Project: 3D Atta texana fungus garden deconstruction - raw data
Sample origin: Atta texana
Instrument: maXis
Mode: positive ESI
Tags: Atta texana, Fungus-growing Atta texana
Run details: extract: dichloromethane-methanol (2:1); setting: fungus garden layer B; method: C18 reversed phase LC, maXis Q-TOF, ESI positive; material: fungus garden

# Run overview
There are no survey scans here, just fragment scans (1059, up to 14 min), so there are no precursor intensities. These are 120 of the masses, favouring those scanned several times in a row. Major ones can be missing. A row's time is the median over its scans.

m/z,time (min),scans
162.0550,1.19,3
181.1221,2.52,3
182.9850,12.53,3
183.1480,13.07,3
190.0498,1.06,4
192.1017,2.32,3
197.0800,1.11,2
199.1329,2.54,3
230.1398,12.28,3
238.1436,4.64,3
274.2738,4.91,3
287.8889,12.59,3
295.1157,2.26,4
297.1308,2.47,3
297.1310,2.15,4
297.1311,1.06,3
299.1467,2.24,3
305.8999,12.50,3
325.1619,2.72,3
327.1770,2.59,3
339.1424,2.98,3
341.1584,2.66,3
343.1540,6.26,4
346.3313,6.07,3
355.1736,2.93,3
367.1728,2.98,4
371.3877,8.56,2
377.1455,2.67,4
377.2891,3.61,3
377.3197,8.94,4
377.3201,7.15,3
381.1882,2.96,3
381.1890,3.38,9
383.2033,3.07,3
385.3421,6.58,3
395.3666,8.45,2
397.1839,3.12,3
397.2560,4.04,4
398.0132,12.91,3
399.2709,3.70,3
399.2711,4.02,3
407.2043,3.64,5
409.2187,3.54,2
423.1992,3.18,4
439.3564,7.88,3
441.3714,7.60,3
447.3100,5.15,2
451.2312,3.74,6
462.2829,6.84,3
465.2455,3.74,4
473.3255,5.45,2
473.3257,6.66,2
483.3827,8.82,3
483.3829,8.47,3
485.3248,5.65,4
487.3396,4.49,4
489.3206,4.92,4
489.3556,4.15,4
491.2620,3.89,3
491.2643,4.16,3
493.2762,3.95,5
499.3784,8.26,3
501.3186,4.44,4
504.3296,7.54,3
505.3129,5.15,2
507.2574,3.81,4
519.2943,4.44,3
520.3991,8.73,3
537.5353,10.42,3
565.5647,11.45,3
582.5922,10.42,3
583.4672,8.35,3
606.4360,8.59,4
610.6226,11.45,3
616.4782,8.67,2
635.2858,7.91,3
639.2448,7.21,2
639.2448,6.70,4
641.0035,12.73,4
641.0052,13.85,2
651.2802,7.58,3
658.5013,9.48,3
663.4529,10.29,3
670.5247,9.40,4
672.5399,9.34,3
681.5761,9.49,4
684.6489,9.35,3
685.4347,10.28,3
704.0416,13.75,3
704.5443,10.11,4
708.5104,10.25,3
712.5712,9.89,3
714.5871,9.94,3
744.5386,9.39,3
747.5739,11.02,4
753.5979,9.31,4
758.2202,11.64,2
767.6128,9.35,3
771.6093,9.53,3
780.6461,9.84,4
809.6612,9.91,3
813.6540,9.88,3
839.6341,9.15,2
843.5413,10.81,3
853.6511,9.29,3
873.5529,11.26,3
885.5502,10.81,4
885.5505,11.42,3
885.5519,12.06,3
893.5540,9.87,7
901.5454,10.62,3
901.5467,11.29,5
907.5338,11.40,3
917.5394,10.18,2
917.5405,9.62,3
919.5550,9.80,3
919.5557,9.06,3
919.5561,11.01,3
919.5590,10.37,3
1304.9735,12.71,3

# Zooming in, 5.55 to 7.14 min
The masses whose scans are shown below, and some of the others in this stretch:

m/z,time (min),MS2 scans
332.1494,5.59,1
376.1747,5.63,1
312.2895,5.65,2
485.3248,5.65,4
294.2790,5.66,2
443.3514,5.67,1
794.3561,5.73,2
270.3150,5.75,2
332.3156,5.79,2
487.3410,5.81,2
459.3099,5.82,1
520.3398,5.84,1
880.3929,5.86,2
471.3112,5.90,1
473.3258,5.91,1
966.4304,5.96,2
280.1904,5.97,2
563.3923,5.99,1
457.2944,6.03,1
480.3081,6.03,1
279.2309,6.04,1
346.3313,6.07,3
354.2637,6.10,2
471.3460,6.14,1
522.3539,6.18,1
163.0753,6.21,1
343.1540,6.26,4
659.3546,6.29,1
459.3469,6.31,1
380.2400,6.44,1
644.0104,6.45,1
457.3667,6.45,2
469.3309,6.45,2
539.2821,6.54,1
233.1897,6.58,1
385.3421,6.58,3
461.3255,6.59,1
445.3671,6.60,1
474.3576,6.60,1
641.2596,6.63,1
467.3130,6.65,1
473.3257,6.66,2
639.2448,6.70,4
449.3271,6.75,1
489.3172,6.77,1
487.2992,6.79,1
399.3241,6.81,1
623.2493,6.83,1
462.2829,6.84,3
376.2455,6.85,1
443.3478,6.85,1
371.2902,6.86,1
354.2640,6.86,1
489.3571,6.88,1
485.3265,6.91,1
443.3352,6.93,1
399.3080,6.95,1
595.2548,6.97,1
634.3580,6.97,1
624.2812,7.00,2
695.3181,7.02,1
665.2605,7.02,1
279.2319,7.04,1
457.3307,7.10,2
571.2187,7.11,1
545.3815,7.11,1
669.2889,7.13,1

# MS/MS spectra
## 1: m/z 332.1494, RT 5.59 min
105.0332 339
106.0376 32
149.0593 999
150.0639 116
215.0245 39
Best structure, with high confidence: Diethylene glycol dibenzoate, O=C(OCCOCCOC(=O)c1ccccc1)c1ccccc1 (C18H18O5, [M+NH4]+). (p = 0.97). Likely class: Benzene and substituted derivatives.
Peak formulas, by exact mass: m/z 105.0332 C7H5O+ benzoyl; m/z 149.0593 C9H9O2+ loss of C9H13NO3
Candidates for C18H18O5 [M+NH4]+, with the chance of each: Diethylene glycol dibenzoate, O=C(OCCOCCOC(=O)c1ccccc1)c1ccccc1 0.97; not listed 0.03

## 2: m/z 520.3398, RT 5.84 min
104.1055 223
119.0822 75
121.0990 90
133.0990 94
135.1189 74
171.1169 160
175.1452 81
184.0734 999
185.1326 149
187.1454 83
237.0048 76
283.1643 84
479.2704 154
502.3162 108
lysophosphatidylcholine; LPC 18:2; C26H50NO7P; [M+H]+.
Peak formulas, by exact mass: m/z 171.1169 C13H15+; m/z 184.0734 C5H15NO4P+; m/z 185.1326 C14H17+

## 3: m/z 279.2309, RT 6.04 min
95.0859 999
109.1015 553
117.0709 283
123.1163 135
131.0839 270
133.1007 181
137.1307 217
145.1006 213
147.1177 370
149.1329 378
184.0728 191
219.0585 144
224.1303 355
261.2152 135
The ion is C18H31O2+. (p = 1.00).
Peak formulas, by exact mass: m/z 95.0859 C7H11+ loss of C11H20O2; m/z 109.1015 C8H13+ loss of C10H18O2; m/z 123.1163 C9H15+ loss of C9H16O2; m/z 133.1007 C10H13+ loss of C8H18O2; m/z 145.1006 C11H13+; m/z 149.1329 C11H17+ loss of C7H14O2

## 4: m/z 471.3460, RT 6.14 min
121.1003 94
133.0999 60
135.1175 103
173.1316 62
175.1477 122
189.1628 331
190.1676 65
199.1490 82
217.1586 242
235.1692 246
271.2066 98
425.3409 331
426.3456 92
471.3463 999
[M+H]+ of C30H46O4. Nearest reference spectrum enoxolone, CC1(C(=O)O)CCC2(C)CCC3(C)C(=CC(=O)C4C5(C)CCC(O)C(C)(C)C5CCC43C)C2C1; the fit is partial, so an isomer is as likely. The spectrum does not separate it from CC1(C(=O)O)CCC2(C)CCC3(C)C(=C2C1)CC(=O)C1C2(C)CCC(O)C(C)(C)C2CCC13C.
Peak formulas, by exact mass: m/z 121.1003 C9H13+; m/z 135.1175 C10H15+; m/z 173.1316 C13H17+; m/z 175.1477 C13H19+; m/z 189.1628 C14H21+; m/z 199.1490 C15H19+; m/z 217.1586 C15H21O+; m/z 235.1692 C15H23O2+; m/z 271.2066 C19H27O+; m/z 425.3409 C29H45O2+ loss of CH2O2; m/z 471.3463 C30H47O4+ (precursor)

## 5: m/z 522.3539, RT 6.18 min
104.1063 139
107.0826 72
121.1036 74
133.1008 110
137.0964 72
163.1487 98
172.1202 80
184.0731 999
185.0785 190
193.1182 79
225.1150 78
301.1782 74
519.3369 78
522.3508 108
Lipid: LPC 18:1 (C26H52NO7P, [M+H]+).
Peak formulas, by exact mass: m/z 104.1063 C5H14NO+; m/z 133.1008 C10H13+; m/z 137.0964 C9H13O+; m/z 163.1487 C12H19+; m/z 184.0731 C5H15NO4P+; m/z 301.1782 C12H30O6P+; m/z 522.3508 C26H53NO7P+ (precursor)

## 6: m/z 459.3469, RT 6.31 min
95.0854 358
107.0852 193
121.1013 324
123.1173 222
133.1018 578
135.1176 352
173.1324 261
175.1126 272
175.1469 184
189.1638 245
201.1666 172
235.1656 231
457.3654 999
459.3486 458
The ion is C29H47O4+.

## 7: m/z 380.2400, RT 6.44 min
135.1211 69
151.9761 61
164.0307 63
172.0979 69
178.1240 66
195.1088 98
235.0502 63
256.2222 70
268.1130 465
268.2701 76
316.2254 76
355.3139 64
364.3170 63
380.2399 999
Ion formula probably C19H35NNaO5+. This scan alone may not settle the call.

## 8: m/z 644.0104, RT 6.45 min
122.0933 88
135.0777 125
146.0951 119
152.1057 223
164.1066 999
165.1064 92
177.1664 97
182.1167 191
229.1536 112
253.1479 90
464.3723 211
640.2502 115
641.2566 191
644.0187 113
No annotation.

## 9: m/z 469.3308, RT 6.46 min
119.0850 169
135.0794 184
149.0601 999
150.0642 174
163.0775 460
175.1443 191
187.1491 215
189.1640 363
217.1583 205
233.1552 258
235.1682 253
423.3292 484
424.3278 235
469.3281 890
The ion is C30H45O4+. This scan alone may not settle the call.

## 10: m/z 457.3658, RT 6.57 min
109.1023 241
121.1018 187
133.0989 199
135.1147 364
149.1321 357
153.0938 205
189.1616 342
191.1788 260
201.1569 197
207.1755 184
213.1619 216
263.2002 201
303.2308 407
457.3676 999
The ion is C30H49O3+.

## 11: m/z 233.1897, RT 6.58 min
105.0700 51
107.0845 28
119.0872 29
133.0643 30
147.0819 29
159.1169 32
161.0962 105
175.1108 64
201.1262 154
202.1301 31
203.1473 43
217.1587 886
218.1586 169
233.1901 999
C16H25O+; most likely C16H24O as [M+H]+. No structure assigned. This scan alone may not settle the call. (p = 0.80).
Peak formulas, by exact mass: m/z 105.0700 C8H9+ loss of C8H16O; m/z 161.0962 C11H13O+ loss of C5H12; m/z 175.1108 C12H15O+ loss of C4H10; m/z 217.1587 C15H21O+ loss of CH4; m/z 233.1901 C16H25O+ (precursor)

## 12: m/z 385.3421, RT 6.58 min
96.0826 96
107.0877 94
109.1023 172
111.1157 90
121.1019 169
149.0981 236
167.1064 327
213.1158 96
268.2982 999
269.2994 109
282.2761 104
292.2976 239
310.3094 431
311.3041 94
Ion formula probably C22H45N2O3+. This scan alone may not settle the call.

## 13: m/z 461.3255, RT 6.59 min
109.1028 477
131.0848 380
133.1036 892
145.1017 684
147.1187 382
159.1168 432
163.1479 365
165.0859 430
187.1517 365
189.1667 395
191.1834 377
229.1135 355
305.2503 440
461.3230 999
Ion formula probably C28H45O5+. Some main peaks are unassigned, so the spectrum may be mixed.

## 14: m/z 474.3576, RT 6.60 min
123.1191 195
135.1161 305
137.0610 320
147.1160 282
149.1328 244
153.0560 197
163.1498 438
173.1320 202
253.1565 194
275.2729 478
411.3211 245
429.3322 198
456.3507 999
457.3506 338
Ion formula probably C29H48NO4+. This scan alone may not settle the call.

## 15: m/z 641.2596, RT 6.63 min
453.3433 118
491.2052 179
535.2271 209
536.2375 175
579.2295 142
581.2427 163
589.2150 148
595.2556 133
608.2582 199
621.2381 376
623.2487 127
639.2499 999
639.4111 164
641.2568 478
The ion is C35H37N4O8+. This scan alone may not settle the call.

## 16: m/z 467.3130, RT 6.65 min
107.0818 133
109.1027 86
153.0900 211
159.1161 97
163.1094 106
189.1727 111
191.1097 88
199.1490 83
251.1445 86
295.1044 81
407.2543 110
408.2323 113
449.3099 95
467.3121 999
Fragments with one fitting formula: 159.1161 C12H15+.

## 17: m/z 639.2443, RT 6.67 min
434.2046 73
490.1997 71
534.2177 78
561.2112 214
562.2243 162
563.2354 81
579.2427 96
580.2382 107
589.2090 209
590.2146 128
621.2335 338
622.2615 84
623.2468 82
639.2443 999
C35H35N4O8+; most likely C35H34N4O8 as [M+H]+. No structure assigned. (p = 0.86). Likely class: Tetrapyrroles and derivatives.
Peak formulas, by exact mass: m/z 490.1997 C32H28NO4+ loss of C3H7N3O4; m/z 561.2112 C33H29N4O5+ loss of C2H6O3; m/z 589.2090 C34H29N4O6+; m/z 590.2146 C34H30N4O6+•; m/z 621.2335 C35H33N4O7+ loss of H2O; m/z 639.2443 C35H35N4O8+ (precursor)

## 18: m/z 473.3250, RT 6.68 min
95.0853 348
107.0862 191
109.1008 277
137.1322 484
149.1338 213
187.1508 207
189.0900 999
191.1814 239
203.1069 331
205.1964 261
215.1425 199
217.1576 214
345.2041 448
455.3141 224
Ion formula probably C29H45O5+. (p = 0.65).
Peak formulas, by exact mass: m/z 95.0853 C7H11+; m/z 107.0862 C8H11+; m/z 109.1008 C8H13+; m/z 137.1322 C10H17+; m/z 189.0900 C12H13O2+; m/z 203.1069 C13H15O2+; m/z 215.1425 C15H19O+; m/z 217.1576 C15H21O+; m/z 345.2041 C21H29O4+ loss of C8H16O; m/z 455.3141 C29H43O4+ loss of H2O

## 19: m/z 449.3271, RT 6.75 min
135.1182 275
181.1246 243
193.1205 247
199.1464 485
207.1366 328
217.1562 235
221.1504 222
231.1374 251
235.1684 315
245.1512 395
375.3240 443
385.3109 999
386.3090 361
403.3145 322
Ion formula probably C27H45O5+. This scan alone may not settle the call.

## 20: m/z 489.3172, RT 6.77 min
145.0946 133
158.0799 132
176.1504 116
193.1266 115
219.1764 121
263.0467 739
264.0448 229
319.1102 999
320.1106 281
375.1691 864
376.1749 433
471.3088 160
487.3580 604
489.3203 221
Unassigned.

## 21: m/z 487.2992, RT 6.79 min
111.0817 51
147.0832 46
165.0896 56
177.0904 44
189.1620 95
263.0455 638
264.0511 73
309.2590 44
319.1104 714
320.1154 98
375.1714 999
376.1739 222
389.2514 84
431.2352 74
C29H44O4P+; most likely C29H43O4P as [M+H]+. No structure assigned. This scan alone may not settle the call. (p = 0.73).
Peak formulas, by exact mass: m/z 263.0455 C13H12O4P+; m/z 309.2590 C23H33+ loss of C6H11O4P; m/z 319.1104 C17H20O4P+ loss of C12H24; m/z 375.1714 C21H28O4P+ loss of C8H16; m/z 431.2352 C25H36O4P+ loss of C4H8
Candidates for C29H43O4P [M+H]+, with the chance of each: CC(C)(C)c1cc2c(c(C(C)(C)C)c1)OP(=O)(O)Oc1c(cc(C(C)(C)C)cc1C(C)(C)C)C2 0.16; not listed 0.84

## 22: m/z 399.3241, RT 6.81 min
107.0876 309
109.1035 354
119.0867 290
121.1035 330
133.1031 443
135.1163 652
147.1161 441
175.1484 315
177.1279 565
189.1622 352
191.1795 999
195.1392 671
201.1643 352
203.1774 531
Ion formula probably C27H43O2+. This scan alone may not settle the call.

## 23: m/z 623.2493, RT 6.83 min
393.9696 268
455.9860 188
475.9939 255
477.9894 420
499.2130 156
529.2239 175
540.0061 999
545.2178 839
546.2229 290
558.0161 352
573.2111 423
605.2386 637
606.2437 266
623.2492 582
C35H35N4O7+; most likely C35H34N4O7 as [M+H]+. No structure assigned.

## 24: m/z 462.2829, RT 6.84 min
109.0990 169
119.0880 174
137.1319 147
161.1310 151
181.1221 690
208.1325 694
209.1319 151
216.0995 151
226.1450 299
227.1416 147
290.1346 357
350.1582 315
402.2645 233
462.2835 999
Ion formula probably C24H41NNaO6+. This scan alone may not settle the call. (p = 0.74).
Peak formulas, by exact mass: m/z 137.1319 C10H17+; m/z 181.1221 C11H17O2+; m/z 208.1325 C12H18NO2+; m/z 209.1319 C16H17+; m/z 216.0995 C11H15NNaO2+; m/z 227.1416 C14H20NaO+; m/z 290.1346 C14H21NNaO4+ loss of C10H20O2; m/z 350.1582 C16H25NNaO6+ loss of C8H16; m/z 402.2645 C24H36NO4+; m/z 462.2835 C24H41NNaO6+ (precursor)

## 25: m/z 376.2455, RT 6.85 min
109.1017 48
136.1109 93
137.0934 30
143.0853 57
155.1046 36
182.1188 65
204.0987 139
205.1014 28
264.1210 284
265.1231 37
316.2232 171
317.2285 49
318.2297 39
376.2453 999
Ion formula probably C20H35NNaO4+. (p = 0.80).
Peak formulas, by exact mass: m/z 109.1017 C8H13+; m/z 137.0934 C7H14NaO+; m/z 143.0853 C11H11+; m/z 155.1046 C7H16NaO2+; m/z 204.0987 C10H15NNaO2+ loss of C10H20O2; m/z 264.1210 C12H19NNaO4+ loss of C8H16; m/z 316.2232 C18H31NNaO2+ loss of C2H4O2; m/z 376.2453 C20H35NNaO4+ (precursor)

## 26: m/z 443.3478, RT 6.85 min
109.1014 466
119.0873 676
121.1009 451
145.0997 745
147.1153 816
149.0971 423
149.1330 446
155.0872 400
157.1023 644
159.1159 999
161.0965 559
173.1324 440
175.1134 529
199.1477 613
Ion formula probably C27H48NaO3+. This scan alone may not settle the call.

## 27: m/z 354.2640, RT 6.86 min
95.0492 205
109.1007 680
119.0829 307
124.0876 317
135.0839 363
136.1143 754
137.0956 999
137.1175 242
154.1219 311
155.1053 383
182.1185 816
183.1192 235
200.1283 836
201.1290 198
The ion is C20H36NO4+.

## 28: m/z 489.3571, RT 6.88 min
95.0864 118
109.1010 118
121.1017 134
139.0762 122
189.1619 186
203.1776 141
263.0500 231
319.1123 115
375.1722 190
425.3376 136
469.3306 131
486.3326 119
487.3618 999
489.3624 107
The ion is C30H49O5+.

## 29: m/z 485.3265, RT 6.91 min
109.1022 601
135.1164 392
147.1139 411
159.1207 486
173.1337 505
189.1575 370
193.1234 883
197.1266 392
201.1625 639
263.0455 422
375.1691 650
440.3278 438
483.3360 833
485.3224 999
Fragments with one fitting formula: 135.1164 C10H15+.

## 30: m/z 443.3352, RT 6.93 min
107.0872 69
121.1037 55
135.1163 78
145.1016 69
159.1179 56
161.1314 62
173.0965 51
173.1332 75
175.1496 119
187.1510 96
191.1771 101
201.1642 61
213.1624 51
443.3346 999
Fragments with one fitting formula: 173.1332 C13H17+, 145.1016 C11H13+, 135.1163 C10H15+.

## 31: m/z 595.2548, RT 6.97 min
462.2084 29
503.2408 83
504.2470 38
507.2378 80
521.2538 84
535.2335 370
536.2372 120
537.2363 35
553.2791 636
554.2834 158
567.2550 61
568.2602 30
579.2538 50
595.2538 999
C34H35N4O6+; most likely C34H34N4O6 as [M+H]+. No structure assigned.

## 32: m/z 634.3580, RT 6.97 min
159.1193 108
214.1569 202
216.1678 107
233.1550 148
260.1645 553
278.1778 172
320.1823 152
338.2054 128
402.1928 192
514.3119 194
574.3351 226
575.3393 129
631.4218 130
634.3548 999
Losses from the precursor: C2H4O2 to 574.3351.

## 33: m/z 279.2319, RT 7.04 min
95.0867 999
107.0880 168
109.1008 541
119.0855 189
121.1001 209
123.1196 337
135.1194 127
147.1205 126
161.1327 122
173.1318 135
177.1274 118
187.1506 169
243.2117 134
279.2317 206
The ion is C18H31O2+.

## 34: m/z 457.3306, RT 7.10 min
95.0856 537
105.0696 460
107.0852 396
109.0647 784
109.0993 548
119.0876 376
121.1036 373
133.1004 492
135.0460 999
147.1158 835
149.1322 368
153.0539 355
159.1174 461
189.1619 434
Ion formula probably C29H45O4+. (p = 0.82).
Peak formulas, by exact mass: m/z 95.0856 C7H11+; m/z 105.0696 C8H9+; m/z 107.0852 C8H11+; m/z 109.0647 C7H9O+; m/z 133.1004 C10H13+; m/z 147.1158 C11H15+; m/z 149.1322 C11H17+; m/z 153.0539 C8H9O3+; m/z 159.1174 C12H15+

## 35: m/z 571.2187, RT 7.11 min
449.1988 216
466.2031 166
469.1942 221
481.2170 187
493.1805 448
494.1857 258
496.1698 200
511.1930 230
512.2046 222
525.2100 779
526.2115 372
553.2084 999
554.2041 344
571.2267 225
Tentative formulas, best first: C26H34F3N4O5S+, score 0.09. Losses from the precursor: H2O to 553.2084.

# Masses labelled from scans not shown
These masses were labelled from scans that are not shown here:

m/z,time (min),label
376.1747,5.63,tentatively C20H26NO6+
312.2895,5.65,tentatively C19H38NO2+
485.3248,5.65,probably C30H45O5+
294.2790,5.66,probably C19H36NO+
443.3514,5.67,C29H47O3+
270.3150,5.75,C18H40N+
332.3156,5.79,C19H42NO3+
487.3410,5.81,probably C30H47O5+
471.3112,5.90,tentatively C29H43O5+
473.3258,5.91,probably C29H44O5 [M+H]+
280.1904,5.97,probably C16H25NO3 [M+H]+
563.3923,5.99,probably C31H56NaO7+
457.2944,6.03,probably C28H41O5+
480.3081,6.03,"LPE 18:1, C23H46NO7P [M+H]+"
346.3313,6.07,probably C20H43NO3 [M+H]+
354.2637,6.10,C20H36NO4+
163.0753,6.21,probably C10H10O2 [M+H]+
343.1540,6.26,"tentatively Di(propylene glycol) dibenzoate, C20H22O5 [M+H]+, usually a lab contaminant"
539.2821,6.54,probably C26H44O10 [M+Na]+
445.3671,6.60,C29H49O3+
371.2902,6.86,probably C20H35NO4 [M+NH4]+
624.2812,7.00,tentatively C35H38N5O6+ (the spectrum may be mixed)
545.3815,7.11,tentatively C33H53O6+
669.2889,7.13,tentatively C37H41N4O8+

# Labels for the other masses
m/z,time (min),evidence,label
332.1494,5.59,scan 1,"Diethylene glycol dibenzoate, C18H18O5 [M+NH4]+, usually a lab contaminant"
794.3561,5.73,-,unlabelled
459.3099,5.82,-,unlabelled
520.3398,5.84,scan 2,"LPC 18:2, C26H50NO7P [M+H]+"
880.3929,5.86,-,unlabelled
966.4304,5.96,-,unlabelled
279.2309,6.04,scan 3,C18H31O2+
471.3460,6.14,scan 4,"tentatively enoxolone or an isomer, C30H46O4 [M+H]+"
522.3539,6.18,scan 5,"LPC 18:1, C26H52NO7P [M+H]+"
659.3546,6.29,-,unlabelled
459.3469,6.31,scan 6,probably C29H47O4+
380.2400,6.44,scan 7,tentatively C19H35NNaO5+
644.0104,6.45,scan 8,unlabelled
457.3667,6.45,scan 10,probably C30H49O3+
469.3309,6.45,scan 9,probably C30H45O4+
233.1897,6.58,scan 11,probably C16H24O [M+H]+
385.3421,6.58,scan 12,tentatively C22H45N2O3+
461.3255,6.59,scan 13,tentatively C28H45O5+ (the spectrum may be mixed)
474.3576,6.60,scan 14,tentatively C29H48NO4+
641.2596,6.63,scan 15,probably C35H37N4O8+
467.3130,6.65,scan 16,unlabelled
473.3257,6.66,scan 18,tentatively C29H45O5+
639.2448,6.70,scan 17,probably C35H34N4O8 [M+H]+
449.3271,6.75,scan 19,tentatively C27H45O5+
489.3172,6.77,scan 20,unlabelled
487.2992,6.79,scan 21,probably C29H43O4P [M+H]+
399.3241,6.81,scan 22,tentatively C27H43O2+
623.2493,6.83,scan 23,probably C35H34N4O7 [M+H]+
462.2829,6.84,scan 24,tentatively C24H41NNaO6+
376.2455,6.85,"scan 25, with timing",probably [M+Na]+ of the molecule that gives 371.2902 (C20H35NO4)
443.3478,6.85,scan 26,tentatively C27H48NaO3+
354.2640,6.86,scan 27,probably C20H36NO4+
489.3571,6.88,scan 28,probably C30H49O5+
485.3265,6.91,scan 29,unlabelled
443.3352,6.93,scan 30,unlabelled
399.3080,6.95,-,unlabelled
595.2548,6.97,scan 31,probably C34H34N4O6 [M+H]+
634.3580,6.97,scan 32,unlabelled
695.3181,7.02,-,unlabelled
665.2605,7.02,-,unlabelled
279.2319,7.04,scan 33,probably C18H31O2+
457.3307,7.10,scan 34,tentatively C29H45O4+
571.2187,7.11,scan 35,unlabelled

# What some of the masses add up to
- At 6.86 min, 2 masses probably come from one molecule, C20H35NO4: 371.2902 [M+NH4]+ and 376.2455 [M+Na]+.